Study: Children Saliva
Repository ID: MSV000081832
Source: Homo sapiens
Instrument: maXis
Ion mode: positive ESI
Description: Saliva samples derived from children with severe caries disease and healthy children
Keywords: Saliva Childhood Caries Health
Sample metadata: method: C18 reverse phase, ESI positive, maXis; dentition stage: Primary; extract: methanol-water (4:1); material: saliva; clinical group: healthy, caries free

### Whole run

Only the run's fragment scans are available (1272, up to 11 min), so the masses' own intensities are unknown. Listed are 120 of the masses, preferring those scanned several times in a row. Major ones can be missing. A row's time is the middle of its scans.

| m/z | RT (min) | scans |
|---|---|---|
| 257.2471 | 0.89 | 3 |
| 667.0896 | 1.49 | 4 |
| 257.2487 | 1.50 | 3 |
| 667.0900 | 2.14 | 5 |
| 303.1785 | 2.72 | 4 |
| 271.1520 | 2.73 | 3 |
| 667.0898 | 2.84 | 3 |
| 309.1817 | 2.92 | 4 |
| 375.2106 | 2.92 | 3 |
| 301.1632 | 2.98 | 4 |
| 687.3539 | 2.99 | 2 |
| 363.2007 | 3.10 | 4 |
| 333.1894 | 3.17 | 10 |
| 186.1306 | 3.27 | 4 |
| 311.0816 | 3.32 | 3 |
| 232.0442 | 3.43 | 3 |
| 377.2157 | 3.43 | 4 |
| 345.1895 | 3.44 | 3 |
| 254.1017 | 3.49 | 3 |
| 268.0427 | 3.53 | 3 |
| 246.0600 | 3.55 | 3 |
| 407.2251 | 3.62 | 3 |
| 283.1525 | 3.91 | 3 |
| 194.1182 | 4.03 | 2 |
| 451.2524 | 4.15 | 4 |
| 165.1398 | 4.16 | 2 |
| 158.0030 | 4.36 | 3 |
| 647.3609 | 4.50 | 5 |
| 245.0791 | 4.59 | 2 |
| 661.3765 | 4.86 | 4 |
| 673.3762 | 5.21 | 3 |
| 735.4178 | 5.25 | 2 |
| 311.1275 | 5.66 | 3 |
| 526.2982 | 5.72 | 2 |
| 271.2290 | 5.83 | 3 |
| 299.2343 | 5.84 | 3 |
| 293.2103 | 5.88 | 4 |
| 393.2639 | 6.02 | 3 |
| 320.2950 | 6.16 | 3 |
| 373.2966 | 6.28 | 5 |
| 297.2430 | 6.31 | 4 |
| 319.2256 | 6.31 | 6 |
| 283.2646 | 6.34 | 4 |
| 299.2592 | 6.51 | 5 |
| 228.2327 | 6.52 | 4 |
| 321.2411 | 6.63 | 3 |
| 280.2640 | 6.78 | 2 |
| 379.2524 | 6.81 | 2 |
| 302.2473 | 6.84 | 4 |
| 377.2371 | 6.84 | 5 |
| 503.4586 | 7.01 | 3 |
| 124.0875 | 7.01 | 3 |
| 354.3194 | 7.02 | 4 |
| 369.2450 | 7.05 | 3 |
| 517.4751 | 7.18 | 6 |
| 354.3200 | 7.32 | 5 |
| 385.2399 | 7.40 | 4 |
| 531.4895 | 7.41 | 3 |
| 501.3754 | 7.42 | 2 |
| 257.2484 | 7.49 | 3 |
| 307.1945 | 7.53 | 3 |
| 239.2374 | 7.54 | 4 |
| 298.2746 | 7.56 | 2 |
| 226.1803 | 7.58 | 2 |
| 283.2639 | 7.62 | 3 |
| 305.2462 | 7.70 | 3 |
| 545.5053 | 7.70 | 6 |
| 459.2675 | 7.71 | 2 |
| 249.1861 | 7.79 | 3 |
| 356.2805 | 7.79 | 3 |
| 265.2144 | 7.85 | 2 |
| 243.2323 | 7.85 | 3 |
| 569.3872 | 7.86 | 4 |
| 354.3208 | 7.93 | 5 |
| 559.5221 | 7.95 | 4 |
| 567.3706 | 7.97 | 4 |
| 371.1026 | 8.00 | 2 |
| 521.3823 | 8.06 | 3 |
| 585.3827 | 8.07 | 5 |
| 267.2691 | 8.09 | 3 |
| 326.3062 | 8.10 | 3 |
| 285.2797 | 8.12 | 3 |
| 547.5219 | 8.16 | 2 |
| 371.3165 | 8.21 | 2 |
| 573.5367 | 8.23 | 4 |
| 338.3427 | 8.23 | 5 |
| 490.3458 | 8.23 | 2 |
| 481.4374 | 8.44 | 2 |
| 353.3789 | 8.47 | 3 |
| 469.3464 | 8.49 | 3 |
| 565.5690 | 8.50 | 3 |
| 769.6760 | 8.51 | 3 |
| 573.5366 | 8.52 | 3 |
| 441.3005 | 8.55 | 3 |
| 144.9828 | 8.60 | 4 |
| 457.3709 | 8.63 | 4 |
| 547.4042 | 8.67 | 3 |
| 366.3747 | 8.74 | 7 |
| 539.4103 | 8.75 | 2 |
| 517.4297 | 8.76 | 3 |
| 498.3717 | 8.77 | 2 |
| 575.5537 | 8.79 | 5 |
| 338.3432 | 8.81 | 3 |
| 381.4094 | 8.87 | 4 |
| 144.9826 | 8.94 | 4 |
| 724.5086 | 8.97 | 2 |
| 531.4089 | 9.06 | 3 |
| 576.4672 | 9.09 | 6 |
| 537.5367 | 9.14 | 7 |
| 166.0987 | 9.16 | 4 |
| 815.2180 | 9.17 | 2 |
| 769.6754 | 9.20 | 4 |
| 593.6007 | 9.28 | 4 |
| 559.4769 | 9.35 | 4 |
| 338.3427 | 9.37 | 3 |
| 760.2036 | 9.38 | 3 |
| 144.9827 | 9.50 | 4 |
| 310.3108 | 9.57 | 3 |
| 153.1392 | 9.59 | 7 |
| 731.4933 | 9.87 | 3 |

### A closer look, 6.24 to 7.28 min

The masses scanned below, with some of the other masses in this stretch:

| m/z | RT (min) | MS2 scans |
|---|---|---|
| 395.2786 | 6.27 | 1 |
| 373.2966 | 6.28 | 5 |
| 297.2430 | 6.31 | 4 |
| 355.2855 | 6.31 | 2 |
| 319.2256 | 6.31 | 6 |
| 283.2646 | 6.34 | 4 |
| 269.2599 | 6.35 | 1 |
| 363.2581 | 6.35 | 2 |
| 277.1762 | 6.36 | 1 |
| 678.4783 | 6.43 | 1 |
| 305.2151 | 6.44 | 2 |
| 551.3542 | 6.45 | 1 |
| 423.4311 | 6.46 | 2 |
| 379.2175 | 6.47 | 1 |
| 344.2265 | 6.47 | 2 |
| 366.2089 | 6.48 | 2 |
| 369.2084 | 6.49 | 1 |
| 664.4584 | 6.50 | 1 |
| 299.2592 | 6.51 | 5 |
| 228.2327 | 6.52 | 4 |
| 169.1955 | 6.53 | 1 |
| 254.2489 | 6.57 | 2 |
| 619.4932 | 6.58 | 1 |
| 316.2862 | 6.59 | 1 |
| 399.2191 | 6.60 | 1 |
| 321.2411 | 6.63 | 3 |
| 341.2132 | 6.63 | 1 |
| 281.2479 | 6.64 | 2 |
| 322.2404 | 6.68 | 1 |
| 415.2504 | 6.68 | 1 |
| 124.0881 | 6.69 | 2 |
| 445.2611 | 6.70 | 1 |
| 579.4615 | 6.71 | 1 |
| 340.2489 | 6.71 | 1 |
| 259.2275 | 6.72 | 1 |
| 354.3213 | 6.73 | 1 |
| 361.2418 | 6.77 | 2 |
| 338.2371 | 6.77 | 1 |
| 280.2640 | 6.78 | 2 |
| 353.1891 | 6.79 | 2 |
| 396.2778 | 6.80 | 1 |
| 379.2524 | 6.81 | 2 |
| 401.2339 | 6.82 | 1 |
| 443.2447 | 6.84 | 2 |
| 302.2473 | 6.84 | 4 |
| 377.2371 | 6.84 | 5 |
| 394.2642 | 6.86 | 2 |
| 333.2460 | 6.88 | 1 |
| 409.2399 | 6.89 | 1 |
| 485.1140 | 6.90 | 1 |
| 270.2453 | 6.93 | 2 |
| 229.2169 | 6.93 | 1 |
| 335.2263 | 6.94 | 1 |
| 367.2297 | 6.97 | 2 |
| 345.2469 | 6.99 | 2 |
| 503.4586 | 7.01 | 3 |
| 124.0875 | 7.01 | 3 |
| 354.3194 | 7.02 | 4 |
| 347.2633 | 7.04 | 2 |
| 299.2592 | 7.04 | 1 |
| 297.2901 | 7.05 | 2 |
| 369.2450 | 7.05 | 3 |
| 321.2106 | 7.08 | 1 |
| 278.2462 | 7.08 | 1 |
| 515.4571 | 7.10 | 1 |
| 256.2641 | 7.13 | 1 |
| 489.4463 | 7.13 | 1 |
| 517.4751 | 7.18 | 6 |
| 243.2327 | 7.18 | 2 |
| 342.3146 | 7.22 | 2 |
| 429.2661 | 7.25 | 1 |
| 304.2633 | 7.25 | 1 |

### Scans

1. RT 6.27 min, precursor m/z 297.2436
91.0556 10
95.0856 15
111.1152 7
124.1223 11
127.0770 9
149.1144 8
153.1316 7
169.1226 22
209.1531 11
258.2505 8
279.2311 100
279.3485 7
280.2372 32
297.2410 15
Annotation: Composition C18H33O3+; not identified further.
Peak formulas, by exact mass:
95.0856 = C7H11+
169.1226 = C10H17O2+
209.1531 = C13H21O2+
279.2311 = C18H31O2+
297.2410 = C18H33O3+ precursor

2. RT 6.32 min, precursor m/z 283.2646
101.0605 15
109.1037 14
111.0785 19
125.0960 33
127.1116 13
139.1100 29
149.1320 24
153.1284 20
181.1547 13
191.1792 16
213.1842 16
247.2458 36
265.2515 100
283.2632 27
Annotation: Composition C18H35O2+; not identified further.
Peak formulas, by exact mass:
101.0605 = C5H9O2+
125.0960 = C8H13O+
127.1116 = C8H15O+
149.1320 = C11H17+
153.1284 = C10H17O+
213.1842 = C13H25O2+
265.2515 = C18H33O+
283.2632 = C18H35O2+ precursor
Candidates for C18H34O2 [M+H]+, with the chance of each:
5-tetradecyloxolan-2-one, CCCCCCCCCCCCCCC1CCC(=O)O1, p=0.07
11-octyl-oxacycloundecan-2-one, CCCCCCCCC1CCCCCCCCC(=O)O1, p=0.03
something else, p=0.90

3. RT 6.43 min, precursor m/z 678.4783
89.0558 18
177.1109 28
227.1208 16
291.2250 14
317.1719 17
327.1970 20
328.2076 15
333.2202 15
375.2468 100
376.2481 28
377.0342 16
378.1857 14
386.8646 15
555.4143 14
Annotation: Best ion formula, uncertain: C35H68NO11+. This scan alone may not settle the call.

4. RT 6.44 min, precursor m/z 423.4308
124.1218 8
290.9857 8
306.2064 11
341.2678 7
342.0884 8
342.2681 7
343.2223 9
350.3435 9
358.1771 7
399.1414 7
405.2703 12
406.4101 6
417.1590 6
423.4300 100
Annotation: Best ion formula, uncertain: C27H55N2O+. This scan alone may not settle the call.

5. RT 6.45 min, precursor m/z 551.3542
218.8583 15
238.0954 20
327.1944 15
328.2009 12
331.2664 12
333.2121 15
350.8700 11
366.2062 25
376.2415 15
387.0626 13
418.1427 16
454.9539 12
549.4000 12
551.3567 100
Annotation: Best ion formula, uncertain: C29H52NaO8+. Another ion of the same compound would help confirm this.

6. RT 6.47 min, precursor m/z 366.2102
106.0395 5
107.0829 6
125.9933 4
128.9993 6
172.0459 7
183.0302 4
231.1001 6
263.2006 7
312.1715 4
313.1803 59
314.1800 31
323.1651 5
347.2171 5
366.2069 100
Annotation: Likely formula C18H33NO3S ([M+Na]+, ion C18H33NNaO3S+). Another ion of the same compound would help confirm this.
Peak formulas, by exact mass:
128.9993 = C5H5O2S+
263.2006 = C17H27O2+
313.1803 = C15H30NaO3S+
314.1800 = C16H28NO3S+
323.1651 = C16H28NaO3S+
366.2069 = C18H33NNaO3S+ precursor

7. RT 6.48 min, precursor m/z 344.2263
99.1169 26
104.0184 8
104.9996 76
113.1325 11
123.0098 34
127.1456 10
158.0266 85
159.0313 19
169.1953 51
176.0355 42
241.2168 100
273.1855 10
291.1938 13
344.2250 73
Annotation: Appears at about the same time as scan 6, and together they fit one molecule, C18H33NO3S, as [M+Na]+ there and [M+H]+ here. The ion is then C18H34NO3S+.
Peak formulas, by exact mass:
99.1169 = C7H15+
104.9996 = C3H5O2S+
113.1325 = C8H17+
123.0098 = C3H7O3S+
158.0266 = C6H8NO2S+
169.1953 = C12H25+
241.2168 = C15H29O2+
344.2250 = C18H34NO3S+ precursor

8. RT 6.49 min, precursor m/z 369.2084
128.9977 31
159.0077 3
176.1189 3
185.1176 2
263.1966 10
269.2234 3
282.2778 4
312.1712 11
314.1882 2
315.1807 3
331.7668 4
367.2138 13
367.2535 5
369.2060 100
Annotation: Best ion formula, uncertain: C18H34NaO4S+. Another ion of the same compound would help confirm this.
Peak formulas, by exact mass:
128.9977 = C3H6NaO2S+
185.1176 = C10H17O3+
263.1966 = C15H28NaO2+
369.2060 = C18H34NaO4S+ precursor

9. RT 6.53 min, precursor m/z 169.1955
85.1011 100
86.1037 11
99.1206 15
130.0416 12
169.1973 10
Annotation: Composition C12H25+; not identified further.
Peak formulas, by exact mass:
85.1011 = C6H13+

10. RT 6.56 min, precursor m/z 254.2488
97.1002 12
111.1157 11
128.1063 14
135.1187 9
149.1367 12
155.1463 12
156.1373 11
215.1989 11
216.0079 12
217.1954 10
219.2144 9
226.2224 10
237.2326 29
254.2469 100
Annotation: Best ion formula, uncertain: C16H32NO+.

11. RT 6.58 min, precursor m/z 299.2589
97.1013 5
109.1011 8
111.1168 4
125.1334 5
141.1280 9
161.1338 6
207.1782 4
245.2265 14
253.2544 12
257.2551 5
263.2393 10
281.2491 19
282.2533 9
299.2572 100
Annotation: Likely formula C18H34O3 ([M+H]+, ion C18H35O3+).
Peak formulas, by exact mass:
97.1013 = C7H13+
109.1011 = C8H13+
111.1168 = C8H15+
125.1334 = C9H17+
141.1280 = C9H17O+
245.2265 = C18H29+
281.2491 = C18H33O2+
299.2572 = C18H35O3+ precursor
Candidates for C18H34O3 [M+H]+, with the chance of each:
10-Oxooctadecanoic acid, CCCCCCCCC(=O)CCCCCCCCC(=O)O, p=0.24
FA 18:1+1O, CCCCCCCCC1OC1CCCCCCCC(=O)O, p=0.05
something else, p=0.71

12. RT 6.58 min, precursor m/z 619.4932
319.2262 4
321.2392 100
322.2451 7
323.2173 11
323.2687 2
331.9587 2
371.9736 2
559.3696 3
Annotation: Comes out with scan 11, and the two masses fit one molecule, C18H34O3, as [M+H]+ there and [2M+Na]+ here. So this ion is probably C36H68NaO6+.
Peak formulas, by exact mass:
321.2392 = C18H34NaO3+
323.2173 = C17H32NaO4+

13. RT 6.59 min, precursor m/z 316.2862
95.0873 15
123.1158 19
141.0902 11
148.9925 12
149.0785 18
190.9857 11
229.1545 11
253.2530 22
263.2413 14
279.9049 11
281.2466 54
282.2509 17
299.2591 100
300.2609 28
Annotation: Elutes with scan 11, and together they fit one molecule, C18H34O3, as [M+H]+ there and [M+NH4]+ here. The ion is then C18H38NO3+.
Peak formulas, by exact mass:
123.1158 = C9H15+
141.0902 = C8H13O2+
253.2530 = C17H33O+
281.2466 = C18H33O2+
299.2591 = C18H35O3+
Candidates for C18H34O3 [M+NH4]+, with the chance of each:
FA 18:1+1O, CCCCCCCCC1OC1CCCCCCCC(=O)O, p=0.43
12-Oxooctadecanoic acid, CCCCCCC(=O)CCCCCCCCCCC(=O)O, p=0.12
10-Oxooctadecanoic acid, CCCCCCCCC(=O)CCCCCCCCC(=O)O, p=0.05
9-Oxooctadecanoic acid, CCCCCCCCCC(=O)CCCCCCCC(=O)O, p=0.03
something else, p=0.37

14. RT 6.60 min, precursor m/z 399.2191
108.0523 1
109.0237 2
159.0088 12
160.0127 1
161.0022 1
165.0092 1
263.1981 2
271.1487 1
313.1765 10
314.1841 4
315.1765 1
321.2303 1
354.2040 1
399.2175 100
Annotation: Best ion formula, uncertain: C24H31O5+. This scan alone may not settle the call.

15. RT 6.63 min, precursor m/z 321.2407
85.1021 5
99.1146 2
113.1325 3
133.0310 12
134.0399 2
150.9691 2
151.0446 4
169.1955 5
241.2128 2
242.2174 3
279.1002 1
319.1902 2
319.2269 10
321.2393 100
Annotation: Best ion formula, uncertain: C18H34NaO3+. Another ion of the same compound would help confirm this.

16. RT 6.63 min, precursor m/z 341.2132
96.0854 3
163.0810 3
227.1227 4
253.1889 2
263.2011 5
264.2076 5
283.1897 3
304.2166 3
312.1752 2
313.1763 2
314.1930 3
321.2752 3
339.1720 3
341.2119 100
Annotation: Best ion formula, uncertain: C22H29O3+. This scan alone may not settle the call.

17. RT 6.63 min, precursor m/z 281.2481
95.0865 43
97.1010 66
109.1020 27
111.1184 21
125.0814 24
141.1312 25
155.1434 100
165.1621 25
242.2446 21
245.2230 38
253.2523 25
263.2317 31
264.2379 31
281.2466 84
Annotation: Composition C18H33O2+; not identified further.

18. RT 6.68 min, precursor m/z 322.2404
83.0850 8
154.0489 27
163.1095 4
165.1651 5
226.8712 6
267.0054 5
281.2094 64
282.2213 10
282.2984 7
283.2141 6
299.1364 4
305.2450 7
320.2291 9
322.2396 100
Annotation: Best ion formula, uncertain: C19H32NO3+. This scan alone may not settle the call.
Peak formulas, by exact mass:
83.0850 = C6H11+
154.0489 = C7H8NO3+
281.2094 = C17H29O3+
322.2396 = C19H32NO3+ precursor

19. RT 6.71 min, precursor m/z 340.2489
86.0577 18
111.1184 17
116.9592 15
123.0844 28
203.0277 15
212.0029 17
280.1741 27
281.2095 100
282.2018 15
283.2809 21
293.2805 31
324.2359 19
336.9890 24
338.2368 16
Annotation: Best ion formula, uncertain: C19H34NO4+. Much of the strong signal is not assigned to this ion.

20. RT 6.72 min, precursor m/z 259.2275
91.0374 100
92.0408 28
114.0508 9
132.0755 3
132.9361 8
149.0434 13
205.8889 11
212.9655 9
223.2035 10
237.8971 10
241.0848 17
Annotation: Best ion formula, uncertain: C15H31O3+. This scan alone may not settle the call. Much of the strong signal is not assigned to this ion.

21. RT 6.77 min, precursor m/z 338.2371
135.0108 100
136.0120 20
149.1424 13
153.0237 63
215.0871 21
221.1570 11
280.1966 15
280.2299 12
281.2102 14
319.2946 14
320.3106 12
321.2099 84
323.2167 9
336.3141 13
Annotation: Best ion formula, uncertain: C16H36NO4S+. This scan alone may not settle the call.

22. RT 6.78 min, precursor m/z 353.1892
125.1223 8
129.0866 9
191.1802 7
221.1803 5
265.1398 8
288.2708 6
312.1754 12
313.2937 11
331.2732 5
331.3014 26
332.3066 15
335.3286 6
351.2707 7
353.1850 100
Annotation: Best ion formula, uncertain: C21H25N2O3+. This scan alone may not settle the call.

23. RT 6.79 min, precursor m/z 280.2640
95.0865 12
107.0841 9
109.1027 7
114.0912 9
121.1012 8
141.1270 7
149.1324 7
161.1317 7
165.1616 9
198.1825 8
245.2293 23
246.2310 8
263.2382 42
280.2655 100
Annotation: Tentatively the lipid FA 18:2 amide (C18H33NO, [M+H]+).

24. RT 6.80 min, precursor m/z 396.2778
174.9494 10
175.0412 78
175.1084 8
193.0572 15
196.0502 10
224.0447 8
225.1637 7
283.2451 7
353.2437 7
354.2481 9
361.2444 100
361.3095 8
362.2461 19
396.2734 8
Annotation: Best ion formula, uncertain: C22H38NO5+. This scan alone may not settle the call.

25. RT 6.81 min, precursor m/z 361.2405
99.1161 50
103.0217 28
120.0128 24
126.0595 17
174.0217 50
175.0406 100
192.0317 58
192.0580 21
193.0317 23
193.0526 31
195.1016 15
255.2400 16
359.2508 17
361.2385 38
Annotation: Best ion formula, uncertain: C22H33O4+. This scan alone may not settle the call. Much of the strong signal is not assigned to this ion.

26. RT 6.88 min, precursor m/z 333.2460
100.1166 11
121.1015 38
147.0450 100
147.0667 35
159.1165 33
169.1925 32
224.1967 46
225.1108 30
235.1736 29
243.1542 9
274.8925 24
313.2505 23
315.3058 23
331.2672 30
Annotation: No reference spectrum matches. No formula scored well. By mass alone: 121.1015 C9H13+.

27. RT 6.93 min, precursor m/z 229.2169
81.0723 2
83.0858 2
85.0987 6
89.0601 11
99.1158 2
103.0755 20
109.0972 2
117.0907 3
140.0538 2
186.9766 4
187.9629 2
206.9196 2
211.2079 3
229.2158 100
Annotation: Likely formula C14H28O2 ([M+H]+, ion C14H29O2+).
Peak formulas, by exact mass:
83.0858 = C6H11+
99.1158 = C7H15+
103.0755 = C5H11O2+
117.0907 = C6H13O2+
229.2158 = C14H29O2+ precursor
Candidates for C14H28O2 [M+H]+, with the chance of each:
Ethyl dodecanoate, CCCCCCCCCCCC(=O)OCC, p=0.46
Dodecyl acetate, CCCCCCCCCCCCOC(C)=O, p=0.06
Methyl tridecanoate, CCCCCCCCCCCCC(=O)OC, p=0.06
something else, p=0.42

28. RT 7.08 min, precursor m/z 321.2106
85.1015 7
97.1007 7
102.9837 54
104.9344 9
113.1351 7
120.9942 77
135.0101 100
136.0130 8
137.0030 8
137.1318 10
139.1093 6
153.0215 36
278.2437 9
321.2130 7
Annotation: Likely formula C16H32O4S ([M+H]+, ion C16H33O4S+).
Peak formulas, by exact mass:
85.1015 = C6H13+
97.1007 = C7H13+
102.9837 = C3H3O2S+
120.9942 = C3H5O3S+
135.0101 = C4H7O3S+
137.1318 = C10H17+
153.0215 = C4H9O4S+
321.2130 = C16H33O4S+ precursor

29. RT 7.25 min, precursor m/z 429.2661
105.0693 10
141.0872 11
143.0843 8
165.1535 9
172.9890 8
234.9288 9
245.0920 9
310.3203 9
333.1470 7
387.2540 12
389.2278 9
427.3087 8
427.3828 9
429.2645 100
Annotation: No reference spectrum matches. No formula scored well. Mass differences fit C2H2O to 387.2540. By mass alone: 105.0693 C8H9+.

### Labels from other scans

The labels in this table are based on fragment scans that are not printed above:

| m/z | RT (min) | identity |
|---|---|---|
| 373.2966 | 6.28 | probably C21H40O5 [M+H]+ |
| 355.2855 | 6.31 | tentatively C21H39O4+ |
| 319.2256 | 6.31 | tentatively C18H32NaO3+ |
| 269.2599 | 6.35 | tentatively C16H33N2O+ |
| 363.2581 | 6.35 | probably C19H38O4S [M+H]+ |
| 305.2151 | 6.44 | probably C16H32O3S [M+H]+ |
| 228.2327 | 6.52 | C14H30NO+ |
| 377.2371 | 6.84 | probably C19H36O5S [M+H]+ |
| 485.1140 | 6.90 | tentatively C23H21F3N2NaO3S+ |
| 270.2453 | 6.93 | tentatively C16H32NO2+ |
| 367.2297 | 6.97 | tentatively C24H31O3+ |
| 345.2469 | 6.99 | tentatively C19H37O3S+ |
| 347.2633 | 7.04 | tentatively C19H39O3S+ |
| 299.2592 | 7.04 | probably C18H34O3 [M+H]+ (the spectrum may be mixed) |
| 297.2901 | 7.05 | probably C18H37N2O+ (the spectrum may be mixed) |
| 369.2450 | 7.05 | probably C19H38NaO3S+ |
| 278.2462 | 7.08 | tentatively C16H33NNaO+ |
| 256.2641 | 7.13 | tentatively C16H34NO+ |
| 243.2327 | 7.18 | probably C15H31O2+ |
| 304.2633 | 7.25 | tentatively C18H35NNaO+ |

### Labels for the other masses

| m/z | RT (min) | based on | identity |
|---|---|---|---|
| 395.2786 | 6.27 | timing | probably [M+Na]+ of the molecule that gives 373.2966 (C21H40O5) |
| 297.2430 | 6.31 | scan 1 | C18H33O3+ |
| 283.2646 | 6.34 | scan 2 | C18H35O2+ |
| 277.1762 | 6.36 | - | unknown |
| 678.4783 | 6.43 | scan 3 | tentatively C35H68NO11+ |
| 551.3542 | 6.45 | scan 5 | tentatively C29H52NaO8+ |
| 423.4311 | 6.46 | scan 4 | tentatively C27H55N2O+ |
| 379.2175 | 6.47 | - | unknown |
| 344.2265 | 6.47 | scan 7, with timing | probably [M+H]+ of the molecule that gives 366.2089 (C18H33NO3S) |
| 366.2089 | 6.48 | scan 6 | probably C18H33NO3S [M+Na]+ |
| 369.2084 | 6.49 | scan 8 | tentatively C18H34NaO4S+ |
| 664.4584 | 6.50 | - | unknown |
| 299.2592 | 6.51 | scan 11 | probably C18H34O3 [M+H]+ |
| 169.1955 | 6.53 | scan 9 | C12H25+ |
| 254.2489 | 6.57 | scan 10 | tentatively C16H32NO+ |
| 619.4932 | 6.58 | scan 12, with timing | probably [2M+Na]+ of the molecule that gives 299.2592 (C18H34O3) |
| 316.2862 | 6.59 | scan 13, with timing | probably [M+NH4]+ of the molecule that gives 299.2592 (C18H34O3) |
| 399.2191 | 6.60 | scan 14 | tentatively C24H31O5+ |
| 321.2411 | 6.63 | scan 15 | tentatively C18H34NaO3+ |
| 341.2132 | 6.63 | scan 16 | tentatively C22H29O3+ |
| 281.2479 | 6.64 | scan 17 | probably C18H33O2+ |
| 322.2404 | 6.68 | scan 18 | tentatively C19H32NO3+ |
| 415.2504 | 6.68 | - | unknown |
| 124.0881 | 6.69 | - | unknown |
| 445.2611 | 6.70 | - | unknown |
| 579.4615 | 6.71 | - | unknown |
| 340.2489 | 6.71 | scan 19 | tentatively C19H34NO4+ (the spectrum may be mixed) |
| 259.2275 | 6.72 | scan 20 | tentatively C15H31O3+ (the spectrum may be mixed) |
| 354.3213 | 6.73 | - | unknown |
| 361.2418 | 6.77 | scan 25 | tentatively C22H33O4+ (the spectrum may be mixed) |
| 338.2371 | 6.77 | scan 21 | tentatively C16H36NO4S+ |
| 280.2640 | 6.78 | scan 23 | tentatively FA 18:2 amide, C18H33NO [M+H]+ |
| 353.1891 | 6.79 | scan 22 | tentatively C21H25N2O3+ |
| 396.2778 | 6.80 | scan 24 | tentatively C22H38NO5+ |
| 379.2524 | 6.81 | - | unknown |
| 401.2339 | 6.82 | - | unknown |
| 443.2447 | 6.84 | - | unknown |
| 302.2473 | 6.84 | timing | probably [M+Na]+ of the molecule that gives 280.2640 (tentatively FA 18:2 amide) |
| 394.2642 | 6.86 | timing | probably [M+NH4]+ of the molecule that gives 377.2371 (C19H36O5S) |
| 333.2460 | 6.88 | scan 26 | unknown |
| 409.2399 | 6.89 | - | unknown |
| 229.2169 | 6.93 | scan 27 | probably C14H28O2 [M+H]+ |
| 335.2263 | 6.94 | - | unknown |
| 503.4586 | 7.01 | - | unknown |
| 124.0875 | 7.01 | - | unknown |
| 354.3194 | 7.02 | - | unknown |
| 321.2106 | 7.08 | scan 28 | probably C16H32O4S [M+H]+ |
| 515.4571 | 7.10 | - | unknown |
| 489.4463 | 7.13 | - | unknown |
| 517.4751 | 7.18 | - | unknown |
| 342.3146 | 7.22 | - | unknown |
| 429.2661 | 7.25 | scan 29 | unknown |

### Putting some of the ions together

- At 6.28 min, 2 masses probably come from one molecule, C21H40O5: 373.2966 [M+H]+ and 395.2786 [M+Na]+.
- At 6.48 min, 2 masses probably come from one molecule, C18H33NO3S: 366.2089 [M+Na]+ and 344.2265 [M+H]+.
- At 6.51 min, 3 masses probably come from one molecule, C18H34O3: 299.2592 [M+H]+, 316.2862 [M+NH4]+ and 619.4932 [2M+Na]+.
- At 6.78 min, 2 masses probably come from one molecule, tentatively FA 18:2 amide (C18H33NO): 280.2640 [M+H]+ and 302.2473 [M+Na]+.
- At 6.84 min, 2 masses probably come from one molecule, C19H36O5S: 377.2371 [M+H]+ and 394.2642 [M+NH4]+.